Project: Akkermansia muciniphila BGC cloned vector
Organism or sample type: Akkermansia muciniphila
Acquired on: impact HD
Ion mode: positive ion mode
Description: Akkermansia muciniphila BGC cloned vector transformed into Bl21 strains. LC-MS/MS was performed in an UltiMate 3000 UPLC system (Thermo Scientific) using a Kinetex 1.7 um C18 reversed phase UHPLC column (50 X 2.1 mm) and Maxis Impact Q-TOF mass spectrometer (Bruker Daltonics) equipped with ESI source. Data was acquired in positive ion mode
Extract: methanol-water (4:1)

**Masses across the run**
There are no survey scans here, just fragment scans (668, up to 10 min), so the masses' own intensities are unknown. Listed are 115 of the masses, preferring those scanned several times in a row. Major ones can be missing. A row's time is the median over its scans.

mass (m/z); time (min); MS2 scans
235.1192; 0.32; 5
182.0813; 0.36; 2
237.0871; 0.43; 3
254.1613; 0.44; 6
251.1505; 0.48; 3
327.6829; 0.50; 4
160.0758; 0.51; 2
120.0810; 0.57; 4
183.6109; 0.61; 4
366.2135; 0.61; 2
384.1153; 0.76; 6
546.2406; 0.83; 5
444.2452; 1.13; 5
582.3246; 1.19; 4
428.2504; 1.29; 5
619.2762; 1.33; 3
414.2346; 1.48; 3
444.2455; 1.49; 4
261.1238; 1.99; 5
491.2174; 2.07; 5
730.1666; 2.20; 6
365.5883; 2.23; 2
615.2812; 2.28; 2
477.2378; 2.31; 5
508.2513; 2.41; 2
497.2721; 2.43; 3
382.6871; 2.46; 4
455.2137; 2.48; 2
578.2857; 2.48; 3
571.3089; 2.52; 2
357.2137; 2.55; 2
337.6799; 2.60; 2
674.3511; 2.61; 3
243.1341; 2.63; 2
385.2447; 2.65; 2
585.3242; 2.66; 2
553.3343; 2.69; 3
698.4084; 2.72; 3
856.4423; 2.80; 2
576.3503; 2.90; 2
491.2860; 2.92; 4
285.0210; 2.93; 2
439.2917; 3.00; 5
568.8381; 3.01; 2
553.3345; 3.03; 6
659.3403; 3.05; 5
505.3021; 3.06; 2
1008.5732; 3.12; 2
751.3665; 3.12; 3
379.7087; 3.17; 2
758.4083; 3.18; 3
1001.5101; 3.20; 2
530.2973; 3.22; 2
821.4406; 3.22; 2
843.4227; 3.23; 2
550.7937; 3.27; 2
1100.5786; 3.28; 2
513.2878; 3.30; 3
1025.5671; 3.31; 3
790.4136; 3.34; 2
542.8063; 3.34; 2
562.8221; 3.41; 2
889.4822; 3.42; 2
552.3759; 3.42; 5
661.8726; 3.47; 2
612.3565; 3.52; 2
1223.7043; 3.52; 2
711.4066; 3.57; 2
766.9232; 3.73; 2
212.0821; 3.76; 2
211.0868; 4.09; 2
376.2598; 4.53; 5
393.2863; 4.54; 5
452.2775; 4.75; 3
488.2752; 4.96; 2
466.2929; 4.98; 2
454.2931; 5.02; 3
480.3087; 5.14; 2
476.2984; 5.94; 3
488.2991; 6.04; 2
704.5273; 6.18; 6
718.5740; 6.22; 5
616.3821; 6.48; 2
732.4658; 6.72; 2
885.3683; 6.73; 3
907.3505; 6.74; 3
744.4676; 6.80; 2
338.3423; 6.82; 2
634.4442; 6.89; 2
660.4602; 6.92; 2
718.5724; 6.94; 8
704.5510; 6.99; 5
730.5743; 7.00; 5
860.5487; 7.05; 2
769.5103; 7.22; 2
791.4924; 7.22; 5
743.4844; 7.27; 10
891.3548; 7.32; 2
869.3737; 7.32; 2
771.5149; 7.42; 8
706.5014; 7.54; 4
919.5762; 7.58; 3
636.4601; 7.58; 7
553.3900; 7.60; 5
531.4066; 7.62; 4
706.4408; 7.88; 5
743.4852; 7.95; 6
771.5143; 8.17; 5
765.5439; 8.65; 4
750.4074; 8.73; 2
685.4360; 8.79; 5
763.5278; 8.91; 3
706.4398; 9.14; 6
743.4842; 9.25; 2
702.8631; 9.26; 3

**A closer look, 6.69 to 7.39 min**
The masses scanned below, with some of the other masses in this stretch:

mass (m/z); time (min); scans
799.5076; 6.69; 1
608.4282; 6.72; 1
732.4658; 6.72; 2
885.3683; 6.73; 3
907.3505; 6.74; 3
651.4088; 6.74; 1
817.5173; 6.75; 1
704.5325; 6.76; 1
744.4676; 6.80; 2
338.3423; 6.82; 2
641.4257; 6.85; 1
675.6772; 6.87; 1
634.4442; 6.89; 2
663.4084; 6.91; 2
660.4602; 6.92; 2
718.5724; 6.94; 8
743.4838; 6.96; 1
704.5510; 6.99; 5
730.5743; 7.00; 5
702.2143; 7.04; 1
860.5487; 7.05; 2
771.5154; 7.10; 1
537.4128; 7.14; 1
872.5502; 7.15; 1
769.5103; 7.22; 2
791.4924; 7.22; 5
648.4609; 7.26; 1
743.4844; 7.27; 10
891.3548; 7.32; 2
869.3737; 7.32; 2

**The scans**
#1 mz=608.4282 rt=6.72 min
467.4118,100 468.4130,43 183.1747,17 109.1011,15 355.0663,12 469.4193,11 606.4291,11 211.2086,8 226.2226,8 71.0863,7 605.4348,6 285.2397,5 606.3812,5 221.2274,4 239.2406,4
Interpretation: Lipid: PE 26:0 (C31H62NO8P, [M+H]+).
Peaks:
  71.0863 C5H11+
  109.1011 C8H13+
  183.1747 C12H23O+
  221.2274 C16H29+
  467.4118 C29H55O4+

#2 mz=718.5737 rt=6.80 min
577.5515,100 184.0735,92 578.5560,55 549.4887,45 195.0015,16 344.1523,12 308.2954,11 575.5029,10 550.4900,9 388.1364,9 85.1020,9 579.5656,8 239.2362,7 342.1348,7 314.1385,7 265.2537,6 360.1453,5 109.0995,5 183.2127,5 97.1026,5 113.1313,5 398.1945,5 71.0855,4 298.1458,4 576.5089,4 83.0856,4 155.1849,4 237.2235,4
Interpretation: Ion formula probably C40H81NO7P+. A better scan would help confirm this.
Peaks:
  71.0855 C5H11+
  85.1020 C6H13+
  184.0735 C5H15NO4P+
  265.2537 C18H33O+
  308.2954 C20H38NO+
  549.4887 C35H65O4+
  575.5029 C37H67O4+

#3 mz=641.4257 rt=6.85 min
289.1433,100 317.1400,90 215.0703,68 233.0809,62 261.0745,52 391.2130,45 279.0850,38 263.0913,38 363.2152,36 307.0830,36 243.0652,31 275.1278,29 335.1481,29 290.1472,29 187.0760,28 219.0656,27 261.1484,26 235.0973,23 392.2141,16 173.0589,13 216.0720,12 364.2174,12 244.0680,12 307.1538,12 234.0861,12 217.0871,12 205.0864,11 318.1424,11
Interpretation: Ion formula probably C35H61O10+. Another ion of the same compound would help confirm this.
Peaks:
  187.0760 C12H11O2+
  205.0864 C12H13O3+
  215.0703 C13H11O3+
  217.0871 C13H13O3+
  219.0656 C12H11O4+
  233.0809 C13H13O4+
  235.0973 C13H15O4+
  243.0652 C14H11O4+
  261.1484 C16H21O3+
  263.0913 C14H15O5+
  275.1278 C16H19O4+
  289.1433 C17H21O4+
  307.1538 C17H23O5+
  317.1400 C18H21O5+

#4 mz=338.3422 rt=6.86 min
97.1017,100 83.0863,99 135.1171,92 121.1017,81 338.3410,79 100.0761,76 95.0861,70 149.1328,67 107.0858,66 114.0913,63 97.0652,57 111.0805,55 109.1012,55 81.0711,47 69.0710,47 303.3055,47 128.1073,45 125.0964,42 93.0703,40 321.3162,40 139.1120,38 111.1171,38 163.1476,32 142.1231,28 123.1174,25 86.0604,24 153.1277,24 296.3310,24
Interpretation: The ion is C22H44NO+. Likely class: Fatty Acyls.
Peaks:
  83.0863 C6H11+
  86.0604 C4H8NO+
  93.0703 C7H9+
  95.0861 C7H11+
  97.0652 C6H9O+
  97.1017 C7H13+
  100.0761 C5H10NO+
  107.0858 C8H11+
  109.1012 C8H13+
  111.0805 C7H11O+
  111.1171 C8H15+
  114.0913 C6H12NO+
  121.1017 C9H13+
  123.1174 C9H15+
  125.0964 C8H13O+
  128.1073 C7H14NO+
  135.1171 C10H15+
  139.1120 C9H15O+
  142.1231 C8H16NO+
  149.1328 C11H17+
  153.1277 C10H17O+
  163.1476 C12H19+
  296.3310 C20H42N+
  303.3055 C22H39+
  321.3162 C22H41O+
  338.3410 C22H44NO+ (precursor)

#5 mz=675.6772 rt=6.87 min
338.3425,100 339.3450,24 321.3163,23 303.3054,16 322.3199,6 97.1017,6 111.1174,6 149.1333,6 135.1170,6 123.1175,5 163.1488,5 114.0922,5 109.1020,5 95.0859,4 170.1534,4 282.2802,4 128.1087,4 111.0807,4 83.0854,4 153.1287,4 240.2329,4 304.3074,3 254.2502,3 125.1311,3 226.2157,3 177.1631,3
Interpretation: The ion is C44H87N2O2+.
Peaks:
  95.0859 C7H11+
  97.1017 C7H13+
  109.1020 C8H13+
  111.0807 C7H11O+
  111.1174 C8H15+
  114.0922 C6H12NO+
  123.1175 C9H15+
  135.1170 C10H15+
  149.1333 C11H17+
  163.1488 C12H19+
  170.1534 C10H20NO+
  282.2802 C18H36NO+
  303.3054 C22H39+
  321.3163 C22H41O+
  338.3425 C22H44NO+

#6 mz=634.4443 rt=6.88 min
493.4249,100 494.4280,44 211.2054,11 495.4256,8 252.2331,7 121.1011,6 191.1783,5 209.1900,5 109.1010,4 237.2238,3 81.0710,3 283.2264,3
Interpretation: [M+H]+ of PE 28:1, C33H64NO8P (rule-based lipid annotation).
Peaks:
  121.1011 C9H13+
  209.1900 C14H25O+
  211.2054 C14H27O+
  252.2331 C16H30NO+
  493.4249 C31H57O4+

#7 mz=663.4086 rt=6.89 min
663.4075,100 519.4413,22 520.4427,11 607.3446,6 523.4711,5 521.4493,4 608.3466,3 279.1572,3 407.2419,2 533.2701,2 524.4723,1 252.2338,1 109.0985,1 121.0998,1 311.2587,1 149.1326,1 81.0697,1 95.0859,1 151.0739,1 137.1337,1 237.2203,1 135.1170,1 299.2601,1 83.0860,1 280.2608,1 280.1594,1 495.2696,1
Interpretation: Ion formula probably C35H60NaO10+. A better scan would help confirm this.
Peaks:
  81.0697 C6H9+
  149.1326 C11H17+
  279.1572 C14H24NaO4+
  311.2587 C19H35O3+
  607.3446 C31H52NaO10+
  663.4075 C35H60NaO10+ (precursor)

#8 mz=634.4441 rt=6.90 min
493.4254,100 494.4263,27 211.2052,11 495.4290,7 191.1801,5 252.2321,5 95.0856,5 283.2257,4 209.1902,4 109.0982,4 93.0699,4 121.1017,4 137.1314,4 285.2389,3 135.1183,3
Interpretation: Lipid: PE 28:1 (C33H64NO8P, [M+H]+).
Peaks:
  95.0856 C7H11+
  191.1801 C14H23+
  209.1902 C14H25O+
  211.2052 C14H27O+
  252.2321 C16H30NO+
  493.4254 C31H57O4+

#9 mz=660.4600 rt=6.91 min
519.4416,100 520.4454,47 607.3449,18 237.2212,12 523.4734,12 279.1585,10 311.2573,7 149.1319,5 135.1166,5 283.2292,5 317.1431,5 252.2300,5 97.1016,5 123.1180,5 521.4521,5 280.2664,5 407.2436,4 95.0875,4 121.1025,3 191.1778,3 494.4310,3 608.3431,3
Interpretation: PE 30:2, C35H66NO8P, [M+H]+; phosphatidylethanolamine by its class-specific fragments.
Peaks:
  97.1016 C7H13+
  135.1166 C10H15+
  149.1319 C11H17+
  237.2212 C16H29O+
  279.1585 C16H23O4+
  519.4416 C33H59O4+
  523.4734 C33H63O4+

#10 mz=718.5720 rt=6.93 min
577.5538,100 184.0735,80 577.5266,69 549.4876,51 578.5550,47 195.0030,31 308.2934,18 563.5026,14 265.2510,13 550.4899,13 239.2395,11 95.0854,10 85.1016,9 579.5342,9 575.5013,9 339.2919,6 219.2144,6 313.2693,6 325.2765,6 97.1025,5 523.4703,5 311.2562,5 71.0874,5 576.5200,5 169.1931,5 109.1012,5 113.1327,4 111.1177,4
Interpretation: Formula only (level 4): ion C40H81NO7P+; adduct uncertain.
Peaks:
  85.1016 C6H13+
  95.0854 C7H11+
  109.1012 C8H13+
  111.1177 C8H15+
  113.1327 C8H17+
  184.0735 C5H15NO4P+
  549.4876 C35H65O4+
  563.5026 C36H67O4+
  579.5342 C37H71O4+

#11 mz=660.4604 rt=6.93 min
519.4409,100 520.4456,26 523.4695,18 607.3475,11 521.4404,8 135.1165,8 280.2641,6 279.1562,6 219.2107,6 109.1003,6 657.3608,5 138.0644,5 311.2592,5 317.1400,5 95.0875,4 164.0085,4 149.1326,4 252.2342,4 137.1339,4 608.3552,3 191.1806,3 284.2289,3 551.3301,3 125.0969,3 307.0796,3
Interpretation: PE 30:2, C35H66NO8P, [M+H]+; phosphatidylethanolamine by its class-specific fragments.
Peaks:
  135.1165 C10H15+
  219.2107 C16H27+
  280.2641 C18H34NO+
  311.2592 C19H35O3+
  317.1400 C18H21O5+
  519.4409 C33H59O4+

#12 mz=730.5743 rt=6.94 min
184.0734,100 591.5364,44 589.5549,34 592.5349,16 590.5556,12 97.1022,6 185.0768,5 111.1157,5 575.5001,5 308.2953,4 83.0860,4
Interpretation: Ion formula probably C41H81NO7P+. Likely class: Glycerophospholipids.
Peaks:
  97.1022 C7H13+
  184.0734 C5H15NO4P+
  589.5549 C39H73O3+
  591.5364 C38H71O4+

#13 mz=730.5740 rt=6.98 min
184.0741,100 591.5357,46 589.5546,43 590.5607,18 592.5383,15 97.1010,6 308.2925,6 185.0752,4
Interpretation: The ion is C41H81NO7P+. Likely class: Glycerophospholipids.
Peaks:
  97.1010 C7H13+
  184.0741 C5H15NO4P+
  589.5546 C39H73O3+
  591.5357 C38H71O4+

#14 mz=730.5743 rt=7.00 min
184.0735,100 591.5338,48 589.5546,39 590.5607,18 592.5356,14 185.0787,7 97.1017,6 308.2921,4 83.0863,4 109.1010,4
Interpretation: The ion is C41H81NO7P+. Likely class: Glycerophospholipids.
Peaks:
  97.1017 C7H13+
  184.0735 C5H15NO4P+
  589.5546 C39H73O3+
  591.5338 C38H71O4+

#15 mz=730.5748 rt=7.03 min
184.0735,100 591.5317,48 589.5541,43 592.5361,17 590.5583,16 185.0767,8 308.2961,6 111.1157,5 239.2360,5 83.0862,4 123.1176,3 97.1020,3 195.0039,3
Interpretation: Ion formula probably C41H81NO7P+.
Peaks:
  83.0862 C6H11+
  184.0735 C5H15NO4P+
  308.2961 C20H38NO+
  589.5541 C39H73O3+

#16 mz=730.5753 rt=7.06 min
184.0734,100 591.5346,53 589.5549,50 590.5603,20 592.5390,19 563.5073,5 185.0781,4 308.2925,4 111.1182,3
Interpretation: The ion is C41H81NO7P+. Likely class: Glycerophospholipids.
Peaks:
  184.0734 C5H15NO4P+
  589.5549 C39H73O3+
  591.5346 C38H71O4+

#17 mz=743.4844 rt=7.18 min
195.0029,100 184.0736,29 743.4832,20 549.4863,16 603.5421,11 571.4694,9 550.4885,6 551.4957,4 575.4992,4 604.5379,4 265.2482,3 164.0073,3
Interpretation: Likely formula C38H73O10P ([M+Na]+, ion C38H73NaO10P+).
Peaks:
  195.0029 C3H9NaO6P+
  549.4863 C33H66NaO4+
  571.4694 C35H64NaO4+
  743.4832 C38H73NaO10P+ (precursor)

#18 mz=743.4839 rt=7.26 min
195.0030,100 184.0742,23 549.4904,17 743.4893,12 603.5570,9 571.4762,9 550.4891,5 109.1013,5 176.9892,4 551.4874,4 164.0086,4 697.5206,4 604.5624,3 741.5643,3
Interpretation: Likely formula C38H73O10P ([M+Na]+, ion C38H73NaO10P+).
Peaks:
  109.1013 C8H13+
  195.0030 C3H9NaO6P+
  549.4904 C35H65O4+
  743.4893 C38H73NaO10P+ (precursor)

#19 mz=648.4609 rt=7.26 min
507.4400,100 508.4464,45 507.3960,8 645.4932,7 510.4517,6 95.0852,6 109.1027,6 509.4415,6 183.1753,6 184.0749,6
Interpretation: The ion is C34H67NO8P+. Likely class: Glycerophospholipids.
Peaks:
  95.0852 C7H11+
  183.1753 C12H23O+
  507.3960 C31H56O3P+
  507.4400 C32H59O4+

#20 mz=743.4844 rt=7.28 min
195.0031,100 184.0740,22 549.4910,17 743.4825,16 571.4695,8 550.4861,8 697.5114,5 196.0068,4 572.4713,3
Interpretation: Likely formula C38H73O10P ([M+Na]+, ion C38H73NaO10P+).
Peaks:
  195.0031 C3H9NaO6P+
  571.4695 C35H64NaO4+

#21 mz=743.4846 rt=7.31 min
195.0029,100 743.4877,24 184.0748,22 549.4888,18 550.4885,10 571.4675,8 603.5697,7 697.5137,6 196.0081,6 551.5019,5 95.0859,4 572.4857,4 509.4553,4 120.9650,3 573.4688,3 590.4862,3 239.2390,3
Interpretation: Likely formula C38H73O10P ([M+Na]+, ion C38H73NaO10P+).
Peaks:
  95.0859 C7H11+
  195.0029 C3H9NaO6P+
  549.4888 C35H65O4+
  551.5019 C33H68NaO4+
  743.4877 C38H73NaO10P+ (precursor)

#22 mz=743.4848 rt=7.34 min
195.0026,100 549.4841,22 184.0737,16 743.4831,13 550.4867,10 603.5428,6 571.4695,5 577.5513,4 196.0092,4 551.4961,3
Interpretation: Likely formula C38H73O10P ([M+Na]+, ion C38H73NaO10P+).
Peaks:
  195.0026 C3H9NaO6P+
  549.4841 C33H66NaO4+
  571.4695 C35H64NaO4+
  743.4831 C38H73NaO10P+ (precursor)

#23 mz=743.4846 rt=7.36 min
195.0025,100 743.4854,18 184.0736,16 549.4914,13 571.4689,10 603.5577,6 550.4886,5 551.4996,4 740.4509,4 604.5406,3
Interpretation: Likely formula C38H73O10P ([M+Na]+, ion C38H73NaO10P+).
Peaks:
  195.0025 C3H9NaO6P+
  571.4689 C35H64NaO4+
  743.4854 C38H73NaO10P+ (precursor)

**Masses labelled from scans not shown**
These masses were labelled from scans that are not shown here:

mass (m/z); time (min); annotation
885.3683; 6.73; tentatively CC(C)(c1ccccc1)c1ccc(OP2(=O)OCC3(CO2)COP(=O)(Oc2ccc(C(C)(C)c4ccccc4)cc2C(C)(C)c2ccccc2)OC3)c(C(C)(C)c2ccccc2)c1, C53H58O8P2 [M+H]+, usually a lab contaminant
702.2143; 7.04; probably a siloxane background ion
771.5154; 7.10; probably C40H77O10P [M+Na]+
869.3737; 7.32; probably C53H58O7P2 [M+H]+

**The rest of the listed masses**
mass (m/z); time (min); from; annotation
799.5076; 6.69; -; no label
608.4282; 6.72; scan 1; PE 26:0, C31H62NO8P [M+H]+
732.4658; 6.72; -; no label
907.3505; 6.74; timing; probably [M+Na]+ of the molecule that gives 885.3683 (C53H58O8P2), usually a lab contaminant
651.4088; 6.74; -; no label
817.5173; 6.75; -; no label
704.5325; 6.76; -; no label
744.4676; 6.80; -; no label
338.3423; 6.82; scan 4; C22H44NO+
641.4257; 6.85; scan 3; tentatively C35H61O10+
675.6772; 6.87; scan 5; C44H87N2O2+
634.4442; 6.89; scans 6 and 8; PE 28:1, C33H64NO8P [M+H]+
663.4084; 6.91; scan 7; tentatively C35H60NaO10+
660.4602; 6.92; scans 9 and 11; PE 30:2, C35H66NO8P [M+H]+
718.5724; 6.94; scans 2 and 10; tentatively C40H81NO7P+
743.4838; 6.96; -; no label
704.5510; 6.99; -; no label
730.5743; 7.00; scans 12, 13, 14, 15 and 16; tentatively C41H81NO7P+
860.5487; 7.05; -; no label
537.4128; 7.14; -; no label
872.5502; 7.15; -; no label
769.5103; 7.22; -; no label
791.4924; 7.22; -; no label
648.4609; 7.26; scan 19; C34H67NO8P+
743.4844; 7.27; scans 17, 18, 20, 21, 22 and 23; probably C38H73O10P [M+Na]+
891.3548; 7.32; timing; probably [M+Na]+ of the molecule that gives 869.3737 (C53H58O7P2)

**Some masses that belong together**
- At 6.73 min, 2 masses probably come from one molecule, tentatively CC(C)(c1ccccc1)c1ccc(OP2(=O)OCC3(CO2)COP(=O)(Oc2ccc(C(C)(C)c4ccccc4)cc2C(C)(C)c2ccccc2)OC3)c(C(C)(C)c2ccccc2)c1 (C53H58O8P2), usually a lab contaminant: 885.3683 [M+H]+ and 907.3505 [M+Na]+.
- At 7.32 min, 2 masses probably come from one molecule, C53H58O7P2: 869.3737 [M+H]+ and 891.3548 [M+Na]+.